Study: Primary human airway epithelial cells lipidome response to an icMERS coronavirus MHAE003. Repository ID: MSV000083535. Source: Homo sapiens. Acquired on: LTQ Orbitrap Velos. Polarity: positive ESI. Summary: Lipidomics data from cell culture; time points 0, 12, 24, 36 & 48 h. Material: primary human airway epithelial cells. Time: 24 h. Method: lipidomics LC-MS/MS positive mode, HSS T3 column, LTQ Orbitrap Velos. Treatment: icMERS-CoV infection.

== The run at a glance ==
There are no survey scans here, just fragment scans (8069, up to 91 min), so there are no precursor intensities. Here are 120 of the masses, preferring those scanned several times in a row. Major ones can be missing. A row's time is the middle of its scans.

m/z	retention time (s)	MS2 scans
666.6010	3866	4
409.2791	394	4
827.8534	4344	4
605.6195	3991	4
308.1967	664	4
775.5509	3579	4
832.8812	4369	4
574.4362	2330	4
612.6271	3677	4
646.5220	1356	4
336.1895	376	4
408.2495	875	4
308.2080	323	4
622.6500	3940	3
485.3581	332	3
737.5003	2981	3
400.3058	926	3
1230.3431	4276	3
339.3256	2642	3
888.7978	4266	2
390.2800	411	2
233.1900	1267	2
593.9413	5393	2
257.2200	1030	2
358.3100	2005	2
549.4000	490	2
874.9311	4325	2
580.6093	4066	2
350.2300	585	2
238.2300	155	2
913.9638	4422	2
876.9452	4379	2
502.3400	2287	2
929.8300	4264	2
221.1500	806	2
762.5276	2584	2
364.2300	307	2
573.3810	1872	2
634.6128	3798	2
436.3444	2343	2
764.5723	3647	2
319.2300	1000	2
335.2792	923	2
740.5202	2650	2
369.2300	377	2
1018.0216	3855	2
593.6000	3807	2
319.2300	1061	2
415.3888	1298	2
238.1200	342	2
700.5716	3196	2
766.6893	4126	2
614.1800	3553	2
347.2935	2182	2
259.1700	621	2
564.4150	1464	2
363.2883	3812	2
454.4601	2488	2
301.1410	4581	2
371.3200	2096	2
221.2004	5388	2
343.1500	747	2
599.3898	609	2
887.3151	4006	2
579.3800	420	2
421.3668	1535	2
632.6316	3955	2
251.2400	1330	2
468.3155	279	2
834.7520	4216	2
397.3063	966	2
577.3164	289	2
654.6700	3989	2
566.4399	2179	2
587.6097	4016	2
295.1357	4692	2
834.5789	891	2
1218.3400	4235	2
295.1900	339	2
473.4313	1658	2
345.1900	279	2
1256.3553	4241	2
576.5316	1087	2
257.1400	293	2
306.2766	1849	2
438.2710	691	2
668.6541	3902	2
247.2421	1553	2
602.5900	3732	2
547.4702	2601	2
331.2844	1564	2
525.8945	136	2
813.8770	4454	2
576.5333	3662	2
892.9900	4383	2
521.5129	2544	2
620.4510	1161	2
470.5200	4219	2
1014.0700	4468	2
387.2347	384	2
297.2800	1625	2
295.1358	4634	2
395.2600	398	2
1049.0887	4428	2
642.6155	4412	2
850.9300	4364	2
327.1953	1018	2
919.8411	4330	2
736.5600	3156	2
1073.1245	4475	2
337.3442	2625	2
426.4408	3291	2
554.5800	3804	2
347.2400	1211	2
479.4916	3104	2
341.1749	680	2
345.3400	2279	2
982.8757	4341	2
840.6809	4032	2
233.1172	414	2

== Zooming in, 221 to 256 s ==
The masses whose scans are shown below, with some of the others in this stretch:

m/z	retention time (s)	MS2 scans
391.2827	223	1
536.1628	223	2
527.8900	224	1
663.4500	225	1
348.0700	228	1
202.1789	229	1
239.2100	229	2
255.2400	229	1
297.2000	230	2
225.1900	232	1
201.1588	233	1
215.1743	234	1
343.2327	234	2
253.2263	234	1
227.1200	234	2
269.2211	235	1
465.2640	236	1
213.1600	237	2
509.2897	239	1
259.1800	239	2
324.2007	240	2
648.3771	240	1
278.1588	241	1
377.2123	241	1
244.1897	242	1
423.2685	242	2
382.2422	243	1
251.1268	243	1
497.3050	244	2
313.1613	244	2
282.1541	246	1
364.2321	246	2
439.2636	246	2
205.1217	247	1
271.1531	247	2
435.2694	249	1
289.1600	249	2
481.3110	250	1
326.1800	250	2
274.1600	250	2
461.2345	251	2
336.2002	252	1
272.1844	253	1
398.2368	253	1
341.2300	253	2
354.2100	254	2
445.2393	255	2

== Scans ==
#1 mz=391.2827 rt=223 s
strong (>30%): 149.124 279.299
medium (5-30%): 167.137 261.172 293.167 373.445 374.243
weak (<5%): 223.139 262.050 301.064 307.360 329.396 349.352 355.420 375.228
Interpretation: Tentative composition C24H39O4+. This scan alone may not settle the call. Some main peaks are unassigned, so the spectrum may be mixed.

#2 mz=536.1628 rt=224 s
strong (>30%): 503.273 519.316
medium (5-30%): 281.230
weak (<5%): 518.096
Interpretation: Likely siloxane background ion. This scan alone may not settle the call.

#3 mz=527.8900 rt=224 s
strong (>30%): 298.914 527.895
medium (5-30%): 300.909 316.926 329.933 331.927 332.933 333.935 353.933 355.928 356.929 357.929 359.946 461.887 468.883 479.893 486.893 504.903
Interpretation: Likely inorganic or metal-containing ion.

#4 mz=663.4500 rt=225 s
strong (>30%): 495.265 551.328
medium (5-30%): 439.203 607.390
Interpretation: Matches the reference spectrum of Tris(2,4-di-tert-butylphenyl)phosphate. Formula C42H63O4P, ion [M+H]+, structure CC(C)(C)c1ccc(OP(=O)(Oc2ccc(C(C)(C)C)cc2C(C)(C)C)Oc2ccc(C(C)(C)C)cc2C(C)(C)C)c(C(C)(C)C)c1. Belongs to Organic acids and derivatives > Organic phosphoric acids and derivatives.
Fragment ions:
- 607.390 = C38H56O4P+ (C4H8 lost)
- 551.328 = C34H48O4P+
- 495.265 = C30H40O4P+
- 439.203 = C26H32O4P+

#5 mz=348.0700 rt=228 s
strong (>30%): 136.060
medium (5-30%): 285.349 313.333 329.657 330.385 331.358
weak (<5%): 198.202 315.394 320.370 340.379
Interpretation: Tentative composition C10H15N5O7P+.
Fragment ions:
- 136.060 = C4H10NO4+

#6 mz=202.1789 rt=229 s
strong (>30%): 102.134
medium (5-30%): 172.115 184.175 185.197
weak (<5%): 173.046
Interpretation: Tentative composition C11H24NO2+. Some main peaks are unassigned, so the spectrum may be mixed.

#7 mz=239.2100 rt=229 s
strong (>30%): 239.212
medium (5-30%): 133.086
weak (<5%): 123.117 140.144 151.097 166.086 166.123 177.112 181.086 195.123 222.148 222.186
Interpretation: By mass alone: 140.144 C9H18N+, 123.117 C9H15+.

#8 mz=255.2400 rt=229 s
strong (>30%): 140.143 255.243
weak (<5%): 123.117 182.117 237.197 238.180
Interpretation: Likely formula C15H30N2O ([M+H]+, ion C15H31N2O+).
Fragment ions:
- 255.243 = C15H31N2O+ (precursor)
- 140.143 = C9H18N+

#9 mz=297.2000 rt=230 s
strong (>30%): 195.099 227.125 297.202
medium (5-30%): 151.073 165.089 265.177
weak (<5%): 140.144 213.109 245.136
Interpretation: Tentative composition C15H30NaO4+.
Fragment ions:
- 297.202 = C15H30NaO4+ (precursor)
- 265.177 = C14H26NaO3+ (CH4O lost)
- 227.125 = C10H20NaO4+ (C5H10 lost)
- 195.099 = C9H16NaO3+
- 165.089 = C8H14NaO2+
- 151.073 = C7H12NaO2+

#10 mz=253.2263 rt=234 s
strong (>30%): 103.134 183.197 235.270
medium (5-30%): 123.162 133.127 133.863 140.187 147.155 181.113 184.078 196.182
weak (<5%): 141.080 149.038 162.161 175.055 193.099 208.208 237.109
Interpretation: Tentative composition C15H29N2O+. This scan alone may not settle the call. Some main peaks are unassigned, so the spectrum may be mixed.

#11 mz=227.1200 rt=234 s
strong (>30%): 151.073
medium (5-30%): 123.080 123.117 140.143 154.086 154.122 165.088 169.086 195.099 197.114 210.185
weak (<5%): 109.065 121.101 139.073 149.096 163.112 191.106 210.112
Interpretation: By mass alone: 140.143 C9H18N+, 123.117 C9H15+.

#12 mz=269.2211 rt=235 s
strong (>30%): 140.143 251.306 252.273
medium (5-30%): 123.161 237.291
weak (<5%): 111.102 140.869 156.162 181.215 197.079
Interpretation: Tentative composition C15H29N2O2+. This scan alone may not settle the call. Some main peaks are unassigned, so the spectrum may be mixed.

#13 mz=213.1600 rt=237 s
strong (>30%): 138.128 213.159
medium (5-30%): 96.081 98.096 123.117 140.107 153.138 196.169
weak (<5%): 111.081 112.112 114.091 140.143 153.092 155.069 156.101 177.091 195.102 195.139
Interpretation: Tentative composition C11H21N2O2+.
Fragment ions:
- 213.159 = C11H21N2O2+ (precursor)
- 156.101 = C8H14NO2+ (C3H7N lost)
- 153.138 = C9H17N2+ (C2H4O2 lost)
- 153.092 = C9H13O2+ (C2H8N2 lost)
- 140.143 = C9H18N+ (C2H3NO2 lost)
- 140.107 = C8H14NO+ (C3H7NO lost)
- 138.128 = C9H16N+ (C2H5NO2 lost)
- 123.117 = C9H15+ (C2H6N2O2 lost)
- 114.091 = C6H12NO+ (C5H9NO lost)
- 112.112 = C7H14N+
- 111.081 = C7H11O+
- 98.096 = C6H12N+
- 96.081 = C6H10N+

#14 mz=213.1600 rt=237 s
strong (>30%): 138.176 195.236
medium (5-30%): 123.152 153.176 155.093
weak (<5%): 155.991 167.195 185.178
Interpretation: Tentative composition C11H21N2O2+. This scan alone may not settle the call. Some main peaks are unassigned, so the spectrum may be mixed.

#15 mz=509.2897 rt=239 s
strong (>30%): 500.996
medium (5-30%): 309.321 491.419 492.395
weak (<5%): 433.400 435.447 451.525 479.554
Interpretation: Tentative composition C22H46NaO11+. This ion alone may not settle the call.

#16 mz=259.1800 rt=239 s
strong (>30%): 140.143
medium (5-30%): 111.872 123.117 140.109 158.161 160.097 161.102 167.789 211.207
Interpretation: Likely formula C16H22N2O ([M+H]+, ion C16H23N2O+).
Fragment ions:
- 140.143 = C9H18N+
- 123.117 = C9H15+

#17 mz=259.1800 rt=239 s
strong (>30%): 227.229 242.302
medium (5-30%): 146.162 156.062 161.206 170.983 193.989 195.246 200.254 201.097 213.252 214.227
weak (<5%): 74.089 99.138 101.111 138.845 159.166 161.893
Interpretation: Tentative composition C16H23N2O+. This scan alone may not settle the call. Some main peaks are unassigned, so the spectrum may be mixed.

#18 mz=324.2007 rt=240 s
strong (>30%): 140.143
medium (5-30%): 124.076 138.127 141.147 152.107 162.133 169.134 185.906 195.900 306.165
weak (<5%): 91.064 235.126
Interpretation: Tentative formulas, best first: C14H30NO7+, score 0.50; C18H30NO2S+, score 0.08. By mass alone: 140.143 C9H18N+, 138.127 C9H16N+.

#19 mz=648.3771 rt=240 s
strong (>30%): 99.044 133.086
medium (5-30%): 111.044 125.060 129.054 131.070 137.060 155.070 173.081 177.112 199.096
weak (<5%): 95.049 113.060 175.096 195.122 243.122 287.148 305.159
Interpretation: Likely formula C28H54O15 ([M+NH4]+, ion C28H58NO15+).
Fragment ions:
- 305.159 = C14H25O7+
- 287.148 = C14H23O6+
- 243.122 = C12H19O5+
- 199.096 = C10H15O4+
- 195.122 = C8H19O5+
- 177.112 = C8H17O4+
- 175.096 = C8H15O4+
- 173.081 = C8H13O4+
- 155.070 = C8H11O3+
- 137.060 = C8H9O2+
- 133.086 = C6H13O3+
- 131.070 = C6H11O3+
- 129.054 = C6H9O3+
- 125.060 = C7H9O2+
- 113.060 = C6H9O2+
- 111.044 = C6H7O2+
- 99.044 = C5H7O2+
- 95.049 = C6H7O+

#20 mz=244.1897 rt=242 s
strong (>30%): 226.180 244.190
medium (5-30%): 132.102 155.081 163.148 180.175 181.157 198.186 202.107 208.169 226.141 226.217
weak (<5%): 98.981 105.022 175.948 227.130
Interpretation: Likely formula C13H25NO3 ([M+H]+, ion C13H26NO3+).
Chance of each structure for C13H25NO3 [M+H]+:
- 13-amino-13-oxotridecanoic acid, NC(=O)CCCCCCCCCCCC(=O)O (in silico) (0.08)
- N-Undecanoylglycine, CCCCCCCCCCC(=O)NCC(=O)O (0.05)
- NCCCC(=O)CCCCCCCCC(=O)O (in silico) (0.04)
- other (0.83)
Fragment ions:
- 244.190 = C13H26NO3+ (precursor)
- 226.180 = C13H24NO2+ (H2O lost)
- 208.169 = C13H22NO+ (2 H2O lost)
- 198.186 = C12H24NO+ (CH2O2 lost)
- 180.175 = C12H22N+ (CH2O2 + H2O lost)
- 163.148 = C12H19+
- 132.102 = C6H14NO2+

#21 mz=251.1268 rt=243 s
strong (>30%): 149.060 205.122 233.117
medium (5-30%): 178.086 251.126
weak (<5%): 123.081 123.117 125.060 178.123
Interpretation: Likely formula C14H18O4 ([M+H]+, ion C14H19O4+). Class: Organooxygen compounds.
Chance of each structure for C14H18O4 [M+H]+:
- 5-(4-ethoxyphenyl)-3-methyl-5-oxopentanoic acid, CCOc1ccc(C(=O)CC(C)CC(=O)O)cc1 (0.22)
- 6-(4-ethoxyphenyl)-6-oxohexanoic acid, CCOc1ccc(C(=O)CCCCC(=O)O)cc1 (0.17)
- other (0.61)
Fragment ions:
- 251.126 = C14H19O4+ (precursor)
- 233.117 = C14H17O3+ (H2O lost)
- 205.122 = C13H17O2+ (CH2O2 lost)
- 149.060 = C9H9O2+
- 123.117 = C9H15+

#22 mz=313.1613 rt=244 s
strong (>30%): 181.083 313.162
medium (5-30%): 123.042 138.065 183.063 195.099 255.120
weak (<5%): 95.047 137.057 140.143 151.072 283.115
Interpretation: Likely formula C14H26O6 ([M+Na]+, ion C14H26NaO6+).
Fragment ions:
- 313.162 = C14H26NaO6+ (precursor)
- 255.120 = C11H20NaO5+ (C3H6O lost)
- 195.099 = C9H16NaO3+
- 183.063 = C7H12NaO4+
- 181.083 = C8H14NaO3+
- 137.057 = C6H10NaO2+
- 123.042 = C5H8NaO2+

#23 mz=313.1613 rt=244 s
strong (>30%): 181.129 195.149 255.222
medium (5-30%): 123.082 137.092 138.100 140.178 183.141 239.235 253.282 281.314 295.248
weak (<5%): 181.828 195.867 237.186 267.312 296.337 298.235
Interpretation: Tentative composition C14H26NaO6+. This scan alone may not settle the call. Some main peaks are unassigned, so the spectrum may be mixed.

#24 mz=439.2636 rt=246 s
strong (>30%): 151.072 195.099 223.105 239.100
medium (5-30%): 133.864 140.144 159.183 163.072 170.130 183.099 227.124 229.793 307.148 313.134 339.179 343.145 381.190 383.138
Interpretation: Tentative formulas, best first: C19H39N2O9+, score 0.11. By mass alone: 140.144 C9H18N+.

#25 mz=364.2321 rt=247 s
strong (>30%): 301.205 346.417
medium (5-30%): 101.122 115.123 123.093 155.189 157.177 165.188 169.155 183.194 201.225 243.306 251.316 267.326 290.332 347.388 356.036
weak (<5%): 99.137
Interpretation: Tentative composition C17H34NO7+. This scan alone may not settle the call. Some main peaks are unassigned, so the spectrum may be mixed.

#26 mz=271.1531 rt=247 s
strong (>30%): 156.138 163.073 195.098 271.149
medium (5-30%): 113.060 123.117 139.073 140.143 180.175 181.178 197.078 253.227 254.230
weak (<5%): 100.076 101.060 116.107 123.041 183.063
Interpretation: Tentative composition C14H23O5+. This spectrum alone may not be enough to confirm it.

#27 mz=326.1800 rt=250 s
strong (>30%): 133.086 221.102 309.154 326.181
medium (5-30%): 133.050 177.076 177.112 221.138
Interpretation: Tentatively 1,3,6,9,12,15,18-heptaoxacycloicosan-2-one, O=C1OCCOCCOCCOCCOCCOCCO1 (C13H24O8, [M+NH4]+).
Chance of each structure for C13H24O8 [M+NH4]+:
- 1,3,6,9,12,15,18-heptaoxacycloicosan-2-one, O=C1OCCOCCOCCOCCOCCOCCO1 (0.70)
- 1,4,7,10,13,16-hexaoxacyclooctadecane-2-carboxylic acid, O=C(O)C1COCCOCCOCCOCCOCCO1 (0.05)
- other (0.25)
Fragment ions:
- 326.181 = C13H28NO8+ (precursor)
- 309.154 = C13H25O8+ (NH3 lost)
- 221.138 = C10H21O5+
- 221.102 = C9H17O6+
- 177.112 = C8H17O4+
- 177.076 = C7H13O5+
- 133.086 = C6H13O3+
- 133.050 = C5H9O4+

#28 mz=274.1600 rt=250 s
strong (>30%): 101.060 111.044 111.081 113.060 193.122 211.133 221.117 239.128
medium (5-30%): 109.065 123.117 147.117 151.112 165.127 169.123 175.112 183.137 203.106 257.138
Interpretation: By mass alone: 123.117 C9H15+.

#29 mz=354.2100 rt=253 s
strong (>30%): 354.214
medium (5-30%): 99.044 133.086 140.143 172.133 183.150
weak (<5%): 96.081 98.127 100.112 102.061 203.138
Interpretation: Tentative formulas, best first: C19H32NO3S+, score 0.17; C15H32NO8+, score 0.17. By mass alone: 140.143 C9H18N+, 100.112 C6H14N+, 96.081 C6H10N+.

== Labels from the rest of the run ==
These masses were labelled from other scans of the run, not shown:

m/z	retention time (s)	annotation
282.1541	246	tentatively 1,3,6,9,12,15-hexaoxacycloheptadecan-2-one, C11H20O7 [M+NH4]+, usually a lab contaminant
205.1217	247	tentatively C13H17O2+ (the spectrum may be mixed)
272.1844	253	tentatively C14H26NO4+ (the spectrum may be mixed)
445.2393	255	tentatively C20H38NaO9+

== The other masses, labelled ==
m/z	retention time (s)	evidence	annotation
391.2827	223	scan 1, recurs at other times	tentatively C24H39O4+ (the spectrum may be mixed) (perhaps background, or a peak's tail)
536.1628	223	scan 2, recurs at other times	probably a siloxane background ion (perhaps background, or a peak's tail)
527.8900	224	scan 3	probably an inorganic or metal-containing ion
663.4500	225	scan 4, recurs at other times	putatively Tris(2,4-di-tert-butylphenyl)phosphate, C42H63O4P [M+H]+, usually a lab contaminant (perhaps background, or a peak's tail)
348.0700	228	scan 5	tentatively C10H15N5O7P+
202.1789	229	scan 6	tentatively C11H24NO2+ (the spectrum may be mixed)
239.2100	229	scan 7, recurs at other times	unassigned (perhaps background, or a peak's tail)
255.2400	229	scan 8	probably C15H30N2O [M+H]+
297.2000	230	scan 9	tentatively C15H30NaO4+
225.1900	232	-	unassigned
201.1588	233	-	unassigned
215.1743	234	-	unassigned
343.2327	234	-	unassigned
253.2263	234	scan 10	tentatively C15H29N2O+ (the spectrum may be mixed)
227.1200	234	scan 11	unassigned
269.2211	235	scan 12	tentatively C15H29N2O2+ (the spectrum may be mixed)
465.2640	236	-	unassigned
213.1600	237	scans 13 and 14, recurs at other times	tentatively C11H21N2O2+ (perhaps background, or a peak's tail)
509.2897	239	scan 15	tentatively C22H46NaO11+
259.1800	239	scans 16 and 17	probably C16H22N2O [M+H]+
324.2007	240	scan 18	unassigned
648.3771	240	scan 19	probably C28H54O15 [M+NH4]+
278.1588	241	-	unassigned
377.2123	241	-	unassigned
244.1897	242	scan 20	probably C13H25NO3 [M+H]+
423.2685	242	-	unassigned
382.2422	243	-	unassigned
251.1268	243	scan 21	probably C14H18O4 [M+H]+
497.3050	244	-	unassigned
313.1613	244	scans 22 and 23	probably C14H26O6 [M+Na]+
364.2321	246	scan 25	tentatively C17H34NO7+ (the spectrum may be mixed)
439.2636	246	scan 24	unassigned
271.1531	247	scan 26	tentatively C14H23O5+
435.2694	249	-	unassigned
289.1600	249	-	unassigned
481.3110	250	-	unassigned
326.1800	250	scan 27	tentatively 1,3,6,9,12,15,18-heptaoxacycloicosan-2-one, C13H24O8 [M+NH4]+, usually a lab contaminant
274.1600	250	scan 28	unassigned
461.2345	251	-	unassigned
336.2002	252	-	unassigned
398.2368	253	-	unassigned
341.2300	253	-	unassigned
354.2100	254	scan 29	unassigned